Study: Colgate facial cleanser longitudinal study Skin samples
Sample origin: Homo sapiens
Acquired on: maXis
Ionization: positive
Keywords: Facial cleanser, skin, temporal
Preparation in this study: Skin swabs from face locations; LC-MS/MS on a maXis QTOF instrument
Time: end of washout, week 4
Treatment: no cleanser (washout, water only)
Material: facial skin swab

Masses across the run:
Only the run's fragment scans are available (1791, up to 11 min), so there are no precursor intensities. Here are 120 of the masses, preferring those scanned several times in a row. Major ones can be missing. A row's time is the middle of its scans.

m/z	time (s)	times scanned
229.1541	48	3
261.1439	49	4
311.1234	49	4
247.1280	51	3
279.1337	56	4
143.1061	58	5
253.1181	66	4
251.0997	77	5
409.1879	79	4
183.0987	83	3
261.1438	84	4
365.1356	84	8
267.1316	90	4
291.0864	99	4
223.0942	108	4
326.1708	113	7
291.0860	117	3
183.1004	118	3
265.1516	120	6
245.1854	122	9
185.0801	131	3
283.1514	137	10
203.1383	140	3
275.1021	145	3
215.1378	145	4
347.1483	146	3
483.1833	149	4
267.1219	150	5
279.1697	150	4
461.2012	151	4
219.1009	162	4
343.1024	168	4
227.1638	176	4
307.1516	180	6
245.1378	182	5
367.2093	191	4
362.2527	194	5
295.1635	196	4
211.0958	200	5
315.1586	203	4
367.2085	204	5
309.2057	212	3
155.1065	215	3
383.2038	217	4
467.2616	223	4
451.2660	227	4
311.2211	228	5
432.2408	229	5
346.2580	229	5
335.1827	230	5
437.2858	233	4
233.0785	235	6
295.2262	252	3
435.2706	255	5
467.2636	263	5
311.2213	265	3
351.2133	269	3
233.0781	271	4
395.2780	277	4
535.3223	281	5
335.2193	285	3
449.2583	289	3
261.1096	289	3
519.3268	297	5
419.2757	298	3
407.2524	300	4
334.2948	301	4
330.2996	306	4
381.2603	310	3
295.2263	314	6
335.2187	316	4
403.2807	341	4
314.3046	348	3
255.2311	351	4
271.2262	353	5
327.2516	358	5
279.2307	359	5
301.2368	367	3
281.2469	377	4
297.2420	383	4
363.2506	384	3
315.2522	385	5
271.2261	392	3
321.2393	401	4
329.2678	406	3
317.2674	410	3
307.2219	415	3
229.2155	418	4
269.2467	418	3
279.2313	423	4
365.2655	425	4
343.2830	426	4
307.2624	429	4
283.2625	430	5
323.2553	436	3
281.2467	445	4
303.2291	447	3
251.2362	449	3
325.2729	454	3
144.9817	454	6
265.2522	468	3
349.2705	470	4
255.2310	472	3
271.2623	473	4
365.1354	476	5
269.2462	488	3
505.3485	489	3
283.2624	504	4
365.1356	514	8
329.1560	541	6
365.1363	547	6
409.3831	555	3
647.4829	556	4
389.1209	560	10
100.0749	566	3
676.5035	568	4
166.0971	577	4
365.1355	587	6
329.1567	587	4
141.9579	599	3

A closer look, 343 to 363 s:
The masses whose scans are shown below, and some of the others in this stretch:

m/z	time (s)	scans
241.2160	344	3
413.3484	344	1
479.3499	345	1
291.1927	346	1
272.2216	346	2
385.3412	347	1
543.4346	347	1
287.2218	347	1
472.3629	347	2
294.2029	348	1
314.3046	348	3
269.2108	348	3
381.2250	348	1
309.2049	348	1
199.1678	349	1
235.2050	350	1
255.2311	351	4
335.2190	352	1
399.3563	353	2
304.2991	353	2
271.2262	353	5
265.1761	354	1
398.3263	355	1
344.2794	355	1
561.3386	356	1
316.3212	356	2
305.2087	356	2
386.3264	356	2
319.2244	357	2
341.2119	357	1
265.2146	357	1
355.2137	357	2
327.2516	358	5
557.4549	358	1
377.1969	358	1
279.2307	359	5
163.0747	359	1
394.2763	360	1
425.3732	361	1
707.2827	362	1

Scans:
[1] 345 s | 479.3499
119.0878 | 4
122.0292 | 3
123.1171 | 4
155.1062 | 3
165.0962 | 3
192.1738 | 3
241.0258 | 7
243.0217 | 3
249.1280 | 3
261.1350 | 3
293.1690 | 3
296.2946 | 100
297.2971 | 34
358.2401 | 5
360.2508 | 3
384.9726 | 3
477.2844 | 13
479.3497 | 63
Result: [M+H]+ of C24H50N2O5S; probably CCCCCCCCCCCCCCCC(=O)NCCC[N+](C)(C)CC(O)CS(=O)(=O)[O-] or a near isomer. Estimated probability 0.75.
Annotated peaks: 123.1171 = C9H15+ | 296.2946 = C19H38NO+ | 479.3497 = C24H51N2O5S+ precursor

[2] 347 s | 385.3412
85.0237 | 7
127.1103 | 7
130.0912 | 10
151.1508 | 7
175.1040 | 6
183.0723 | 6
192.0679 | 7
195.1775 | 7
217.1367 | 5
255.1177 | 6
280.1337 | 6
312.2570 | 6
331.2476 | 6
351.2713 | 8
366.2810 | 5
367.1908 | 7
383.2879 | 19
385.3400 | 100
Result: The ion is C22H45N2O3+. A better scan would help confirm this.

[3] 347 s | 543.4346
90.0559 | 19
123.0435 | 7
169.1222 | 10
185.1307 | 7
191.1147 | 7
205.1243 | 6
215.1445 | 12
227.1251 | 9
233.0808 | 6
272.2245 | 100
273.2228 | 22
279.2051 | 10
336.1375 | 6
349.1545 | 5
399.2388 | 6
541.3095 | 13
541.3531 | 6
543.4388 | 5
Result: Ion formula probably C30H59N2O6+. A better scan would help confirm this. Estimated probability 0.72.
Annotated peaks: 90.0559 = C3H8NO2+ | 123.0435 = C7H7O2+ | 169.1222 = C10H17O2+ | 185.1307 = C14H17+ | 227.1251 = C7H19N2O6+ | 233.0808 = C13H13O4+ | 273.2228 = C19H29O+ | 279.2051 = C16H27N2O2+ | 543.4388 = C30H59N2O6+ precursor

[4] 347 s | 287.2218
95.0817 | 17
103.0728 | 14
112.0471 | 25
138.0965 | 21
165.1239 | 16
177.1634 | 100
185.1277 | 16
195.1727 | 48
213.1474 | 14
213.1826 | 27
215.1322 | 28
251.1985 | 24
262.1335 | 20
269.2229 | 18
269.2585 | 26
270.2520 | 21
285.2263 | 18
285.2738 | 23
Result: Ion formula probably C16H31O4+. Much of the strong signal is not assigned to this ion.

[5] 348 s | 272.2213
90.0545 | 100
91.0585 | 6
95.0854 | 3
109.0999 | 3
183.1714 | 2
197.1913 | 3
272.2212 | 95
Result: [M+H]+ of C15H29NO3; probably 2-(dodecanoylamino)propanoic acid, CCCCCCCCCCCC(=O)NC(C)C(=O)O or a near isomer. Estimated probability 0.80. Likely class: Carboxylic acids and derivatives.
Annotated peaks: 90.0545 = C3H8NO2+ | 272.2212 = C15H30NO3+ precursor
Possible structures for C15H29NO3 [M+H]+ (probability): 0.40 2-(dodecanoylamino)propanoic acid, CCCCCCCCCCCC(=O)NC(C)C(=O)O | 0.17 N-Dodecanoyl-N-methylglycine, CCCCCCCCCCCC(=O)N(C)CC(=O)O | 0.43 something else

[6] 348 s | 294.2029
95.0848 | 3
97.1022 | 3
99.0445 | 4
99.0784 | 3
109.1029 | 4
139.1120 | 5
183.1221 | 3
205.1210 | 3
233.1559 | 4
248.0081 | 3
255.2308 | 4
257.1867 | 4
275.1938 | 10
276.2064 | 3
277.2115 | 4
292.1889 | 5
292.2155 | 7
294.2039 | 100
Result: Comes out with scan 5, and the two masses fit one molecule, C15H29NO3, as [M+H]+ there and [M+Na]+ here. That would make the ion C15H29NNaO3+.

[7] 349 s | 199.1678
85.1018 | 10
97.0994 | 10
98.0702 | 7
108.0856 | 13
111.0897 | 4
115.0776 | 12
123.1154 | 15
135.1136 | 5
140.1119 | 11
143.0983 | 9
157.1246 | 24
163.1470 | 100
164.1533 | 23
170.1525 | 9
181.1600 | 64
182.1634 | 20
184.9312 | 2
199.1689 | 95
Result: The ion is C12H23O2+. A better scan would help confirm this.

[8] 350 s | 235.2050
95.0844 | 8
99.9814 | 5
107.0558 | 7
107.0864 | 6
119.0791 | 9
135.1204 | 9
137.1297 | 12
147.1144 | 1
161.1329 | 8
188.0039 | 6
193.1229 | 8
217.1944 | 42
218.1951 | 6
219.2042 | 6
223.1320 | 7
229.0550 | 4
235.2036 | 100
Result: Ion formula probably C16H27O+.

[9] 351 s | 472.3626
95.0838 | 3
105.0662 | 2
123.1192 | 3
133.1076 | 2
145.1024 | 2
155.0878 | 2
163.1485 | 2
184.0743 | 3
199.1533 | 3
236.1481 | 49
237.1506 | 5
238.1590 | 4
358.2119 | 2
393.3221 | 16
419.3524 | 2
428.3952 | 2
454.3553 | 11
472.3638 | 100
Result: Ion formula probably C26H50NO6+. Estimated probability 0.81.
Annotated peaks: 163.1485 = C12H19+ | 236.1481 = C10H22NO5+ | 238.1590 = C17H20N+ | 393.3221 = C21H45O6+ | 454.3553 = C26H48NO5+ | 472.3638 = C26H50NO6+ precursor

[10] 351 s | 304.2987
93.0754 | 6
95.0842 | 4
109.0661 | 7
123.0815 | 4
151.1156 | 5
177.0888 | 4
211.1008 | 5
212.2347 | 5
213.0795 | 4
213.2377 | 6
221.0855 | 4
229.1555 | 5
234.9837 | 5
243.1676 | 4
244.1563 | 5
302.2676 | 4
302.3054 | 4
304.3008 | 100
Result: Ion formula probably C21H38N+.

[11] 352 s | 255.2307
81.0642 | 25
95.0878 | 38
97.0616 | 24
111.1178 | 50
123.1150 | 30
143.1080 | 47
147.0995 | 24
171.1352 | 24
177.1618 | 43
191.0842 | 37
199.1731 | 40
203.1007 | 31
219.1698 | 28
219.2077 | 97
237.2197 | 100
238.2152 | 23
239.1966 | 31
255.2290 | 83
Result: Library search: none. Formula: undetermined. Neutral losses: H2O to 237.2197.

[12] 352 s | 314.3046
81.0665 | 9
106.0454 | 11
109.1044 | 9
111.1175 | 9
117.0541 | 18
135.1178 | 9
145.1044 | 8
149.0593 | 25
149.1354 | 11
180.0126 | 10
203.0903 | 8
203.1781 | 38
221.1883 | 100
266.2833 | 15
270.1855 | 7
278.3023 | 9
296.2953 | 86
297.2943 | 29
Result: C19H40NO2+; most likely C19H39NO2 as [M+H]+. No structure assigned. Much of the strong signal is not assigned to this ion.

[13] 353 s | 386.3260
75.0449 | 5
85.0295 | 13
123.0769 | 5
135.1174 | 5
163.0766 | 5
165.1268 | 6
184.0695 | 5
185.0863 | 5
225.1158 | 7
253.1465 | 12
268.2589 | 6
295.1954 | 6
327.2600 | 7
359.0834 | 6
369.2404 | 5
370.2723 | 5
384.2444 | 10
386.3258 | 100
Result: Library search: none. Formula: undetermined. Fragments with one fitting formula: 135.1174 C10H15+, 85.0295 C4H5O2+, 75.0449 C3H7O2+.

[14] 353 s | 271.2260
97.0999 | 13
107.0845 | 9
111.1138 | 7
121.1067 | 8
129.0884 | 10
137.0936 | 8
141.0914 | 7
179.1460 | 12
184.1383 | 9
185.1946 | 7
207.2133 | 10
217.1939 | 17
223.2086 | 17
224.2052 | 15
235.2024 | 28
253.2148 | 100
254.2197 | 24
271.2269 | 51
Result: Ion formula probably C16H31O3+. Estimated probability 0.89.
Annotated peaks: 97.0999 = C7H13+ | 107.0845 = C8H11+ | 141.0914 = C8H13O2+ | 217.1939 = C16H25+ | 253.2148 = C16H29O2+ | 271.2269 = C16H31O3+ precursor

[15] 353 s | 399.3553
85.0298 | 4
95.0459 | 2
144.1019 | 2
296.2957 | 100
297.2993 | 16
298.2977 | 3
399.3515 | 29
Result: [M+H]+ of C23H46N2O3; probably pendecamaine, CCCCCCCCCCCCCCCC(=O)NCCC[N+](C)(C)CC(=O)[O-] or a near isomer. Estimated probability 0.78. Likely class: Carboxylic acids and derivatives.
Annotated peaks: 296.2957 = C19H38NO+

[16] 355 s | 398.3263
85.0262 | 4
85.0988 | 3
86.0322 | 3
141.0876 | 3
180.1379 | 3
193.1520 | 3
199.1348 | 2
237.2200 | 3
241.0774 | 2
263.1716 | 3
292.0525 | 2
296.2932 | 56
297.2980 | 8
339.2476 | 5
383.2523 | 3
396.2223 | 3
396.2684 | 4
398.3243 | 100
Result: Ion formula probably C23H44NO4+. Estimated probability 0.58. Likely class: Fatty Acyls.
Annotated peaks: 180.1379 = C11H18NO+ | 237.2200 = C16H29O+ | 296.2932 = C19H38NO+ | 398.3243 = C23H44NO4+ precursor

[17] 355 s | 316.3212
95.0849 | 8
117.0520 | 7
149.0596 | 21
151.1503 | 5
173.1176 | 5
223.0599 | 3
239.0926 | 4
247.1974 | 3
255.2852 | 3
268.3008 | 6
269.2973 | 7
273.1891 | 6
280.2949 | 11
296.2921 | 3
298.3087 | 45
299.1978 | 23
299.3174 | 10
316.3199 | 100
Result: C19H42NO2+; most likely C19H41NO2 as [M+H]+. No structure assigned.

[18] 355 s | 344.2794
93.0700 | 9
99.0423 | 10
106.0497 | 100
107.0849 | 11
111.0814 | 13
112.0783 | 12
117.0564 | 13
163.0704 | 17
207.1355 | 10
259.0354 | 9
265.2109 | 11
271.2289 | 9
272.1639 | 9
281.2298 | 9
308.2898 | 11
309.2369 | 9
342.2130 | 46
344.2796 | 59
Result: Ion formula probably C19H38NO4+. Estimated probability 0.82.
Annotated peaks: 93.0700 = C7H9+ | 106.0497 = C3H8NO3+ | 107.0849 = C8H11+ | 111.0814 = C7H11O+ | 344.2796 = C19H38NO4+ precursor

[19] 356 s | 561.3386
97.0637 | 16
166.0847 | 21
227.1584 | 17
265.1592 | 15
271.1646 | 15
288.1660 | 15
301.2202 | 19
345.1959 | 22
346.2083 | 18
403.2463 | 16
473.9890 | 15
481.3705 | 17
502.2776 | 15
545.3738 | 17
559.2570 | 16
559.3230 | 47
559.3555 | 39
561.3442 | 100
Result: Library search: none. Formula: undetermined. Neutral losses: HPO3 to 481.3705.

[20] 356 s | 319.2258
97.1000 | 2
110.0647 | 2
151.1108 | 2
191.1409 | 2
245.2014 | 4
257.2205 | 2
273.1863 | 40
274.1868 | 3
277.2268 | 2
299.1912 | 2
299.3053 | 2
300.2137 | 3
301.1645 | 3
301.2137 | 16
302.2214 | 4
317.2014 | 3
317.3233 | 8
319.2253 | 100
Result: C20H31O3+; most likely C20H30O3 as [M+H]+. No structure assigned. Estimated probability 0.82.
Annotated peaks: 97.1000 = C7H13+ | 151.1108 = C10H15O+ | 273.1863 = C18H25O2+ | 301.2137 = C20H29O2+ | 319.2253 = C20H31O3+ precursor

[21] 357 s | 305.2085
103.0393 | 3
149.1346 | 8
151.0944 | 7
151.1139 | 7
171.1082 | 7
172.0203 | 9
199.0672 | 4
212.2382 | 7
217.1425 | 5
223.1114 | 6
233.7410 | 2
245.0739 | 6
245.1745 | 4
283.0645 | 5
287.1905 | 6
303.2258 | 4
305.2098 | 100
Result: Ion formula probably C17H30NaO3+. This ion alone may not settle the call.

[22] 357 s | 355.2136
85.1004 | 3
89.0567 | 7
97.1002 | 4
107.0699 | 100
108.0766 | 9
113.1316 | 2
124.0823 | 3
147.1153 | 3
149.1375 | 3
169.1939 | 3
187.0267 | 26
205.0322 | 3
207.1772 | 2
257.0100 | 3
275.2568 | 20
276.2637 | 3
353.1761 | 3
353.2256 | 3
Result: [M+H]+ of C16H34O6S; probably 2-(2-dodecoxyethoxy)ethyl hydrogen sulfate, CCCCCCCCCCCCOCCOCCOS(=O)(=O)O or a near isomer. Estimated probability 0.73. Likely class: Organic sulfuric acids and derivatives.
Annotated peaks: 97.1002 = C7H13+ | 107.0699 = C4H11O3+ | 187.0267 = C4H11O6S+ | 275.2568 = C16H35O3+

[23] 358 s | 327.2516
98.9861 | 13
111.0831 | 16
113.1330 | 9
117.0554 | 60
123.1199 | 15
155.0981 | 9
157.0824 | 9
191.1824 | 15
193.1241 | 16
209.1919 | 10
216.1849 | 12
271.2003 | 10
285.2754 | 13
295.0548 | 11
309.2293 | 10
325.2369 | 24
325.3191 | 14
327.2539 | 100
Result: Ion formula probably C19H35O4+.

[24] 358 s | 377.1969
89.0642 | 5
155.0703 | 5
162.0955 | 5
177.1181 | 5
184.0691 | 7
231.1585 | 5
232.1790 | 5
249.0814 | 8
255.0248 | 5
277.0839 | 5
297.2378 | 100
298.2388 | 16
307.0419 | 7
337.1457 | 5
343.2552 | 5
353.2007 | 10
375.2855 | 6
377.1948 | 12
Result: Appears at about the same time as scan 22, and the two masses fit one molecule, C16H34O6S, as [M+H]+ there and [M+Na]+ here. So this ion is probably C16H34NaO6S+.
Annotated peaks: 155.0703 = C8H11O3+ | 231.1585 = C12H23O4+ | 297.2378 = C16H34NaO3+ | 353.2007 = C16H33O6S+ | 377.1948 = C16H34NaO6S+ precursor
Possible structures for C16H34O6S [M+Na]+ (probability): 0.38 2-(2-dodecoxyethoxy)ethyl hydrogen sulfate, CCCCCCCCCCCCOCCOCCOS(=O)(=O)O | 0.62 something else

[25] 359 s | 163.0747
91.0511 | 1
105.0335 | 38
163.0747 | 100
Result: Ion formula probably C10H11O2+. A better scan would help confirm this. Estimated probability 0.70.
Annotated peaks: 105.0335 = C7H5O+ | 163.0747 = C10H11O2+ precursor
Possible structures (probability): 0.24 Allyl benzoate, C=CCOC(=O)c1ccccc1 as [M+H]+ | 0.07 Benzoylacetone, CC(=O)CC(=O)c1ccccc1 as [M+H]+ | 0.04 3-hydroxypropyl benzoate, O=C(OCCCO)c1ccccc1 as [M+H-H2O]+ | 0.65 something else

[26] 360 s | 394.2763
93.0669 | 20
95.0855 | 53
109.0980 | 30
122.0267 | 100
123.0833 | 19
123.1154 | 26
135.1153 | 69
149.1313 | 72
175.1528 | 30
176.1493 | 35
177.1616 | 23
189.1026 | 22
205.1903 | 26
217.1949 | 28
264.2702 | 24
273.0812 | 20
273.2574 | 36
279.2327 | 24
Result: Ion formula probably C23H40NO2S+. Estimated probability 0.64.
Annotated peaks: 95.0855 = C7H11+ | 122.0267 = C3H8NO2S+ | 123.1154 = C9H15+ | 135.1153 = C10H15+ | 149.1313 = C11H17+ | 217.1949 = C16H25+ | 264.2702 = C18H34N+ | 273.2574 = C20H33+ | 279.2327 = C18H31O2+
Possible structures for C23H39NO2S [M+H]+ (probability): 0.39 S-geranylgeranyl-cysteine, CC(C)=CCCC(C)=CCCC(C)=CCCC(C)=CCSCC(N)C(=O)O | 0.07 CC(C)=CCCC(C)=CCCC(C)=CCCC(C)=CCOC(=S)NC(C)O | 0.04 CC(C)=CCCC(C)=CCC(C=C(C)CCC=C(C)C)OC(=O)C(N)CS | 0.50 something else

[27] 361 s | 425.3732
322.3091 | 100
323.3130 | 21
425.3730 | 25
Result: Tentatively CCCCCCCCC=CCCCCCCCC(=O)NCCC[N+](C)(C)CC(=O)[O-] or a related isomer (C25H48N2O3, [M+H]+). Estimated probability 0.69.
Annotated peaks: 322.3091 = C21H40NO+ | 425.3730 = C25H49N2O3+ precursor

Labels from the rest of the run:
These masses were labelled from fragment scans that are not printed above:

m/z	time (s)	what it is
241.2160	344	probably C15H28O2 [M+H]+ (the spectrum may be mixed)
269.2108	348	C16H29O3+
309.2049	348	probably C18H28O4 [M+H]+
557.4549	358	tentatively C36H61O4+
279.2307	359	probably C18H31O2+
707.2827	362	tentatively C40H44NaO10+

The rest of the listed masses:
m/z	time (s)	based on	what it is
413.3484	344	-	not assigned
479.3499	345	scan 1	likely CCCCCCCCCCCCCCCC(=O)NCCC[N+](C)(C)CC(O)CS(=O)(=O)[O-] or an isomer, C24H50N2O5S [M+H]+, usually a lab contaminant
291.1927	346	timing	probably [M+H-H2O]+ of the molecule that gives 309.2049 (C18H28O4)
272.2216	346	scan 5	likely 2-(dodecanoylamino)propanoic acid or an isomer, C15H29NO3 [M+H]+
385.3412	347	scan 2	probably C22H45N2O3+
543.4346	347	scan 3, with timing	probably [2M+H]+ of the molecule that gives 272.2216 (likely 2-(dodecanoylamino)propanoic acid or an isomer)
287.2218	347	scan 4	tentatively C16H31O4+ (the spectrum may be mixed)
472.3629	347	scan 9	tentatively C26H50NO6+
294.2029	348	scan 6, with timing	probably [M+Na]+ of the molecule that gives 272.2216 (likely 2-(dodecanoylamino)propanoic acid or an isomer)
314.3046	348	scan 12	probably C19H39NO2 [M+H]+ (the spectrum may be mixed)
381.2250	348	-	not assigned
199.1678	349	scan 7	probably C12H23O2+
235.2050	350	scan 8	tentatively C16H27O+
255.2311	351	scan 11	not assigned
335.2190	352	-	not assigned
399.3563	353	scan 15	likely pendecamaine or an isomer, C23H46N2O3 [M+H]+, usually a lab contaminant
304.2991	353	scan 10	tentatively C21H38N+
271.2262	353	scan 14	tentatively C16H31O3+
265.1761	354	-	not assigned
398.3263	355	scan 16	tentatively C23H44NO4+
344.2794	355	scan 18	tentatively C19H38NO4+
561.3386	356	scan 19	not assigned
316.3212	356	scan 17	probably C19H41NO2 [M+H]+
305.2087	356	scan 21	tentatively C17H30NaO3+
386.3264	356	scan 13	not assigned
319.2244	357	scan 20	probably C20H30O3 [M+H]+
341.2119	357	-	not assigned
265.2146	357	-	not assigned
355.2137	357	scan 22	likely 2-(2-dodecoxyethoxy)ethyl hydrogen sulfate or an isomer, C16H34O6S [M+H]+, usually a lab contaminant
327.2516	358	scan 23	tentatively C19H35O4+
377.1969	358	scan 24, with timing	probably [M+Na]+ of the molecule that gives 355.2137 (likely 2-(2-dodecoxyethoxy)ethyl hydrogen sulfate or an isomer), usually a lab contaminant
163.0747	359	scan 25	tentatively C10H11O2+
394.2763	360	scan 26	tentatively C23H40NO2S+
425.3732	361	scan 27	tentatively CCCCCCCCC=CCCCCCCCC(=O)NCCC[N+](C)(C)CC(=O)[O-] or an isomer, C25H48N2O3 [M+H]+, usually a lab contaminant

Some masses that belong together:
- At 346 s, 3 masses probably come from one molecule, likely 2-(dodecanoylamino)propanoic acid or an isomer (C15H29NO3): 272.2216 [M+H]+, 294.2029 [M+Na]+ and 543.4346 [2M+H]+.
- At 348 s, 2 masses probably come from one molecule, C18H28O4: 309.2049 [M+H]+ and 291.1927 [M+H-H2O]+.
- At 357 s, 2 masses probably come from one molecule, likely 2-(2-dodecoxyethoxy)ethyl hydrogen sulfate or an isomer (C16H34O6S), usually a lab contaminant: 355.2137 [M+H]+ and 377.1969 [M+Na]+.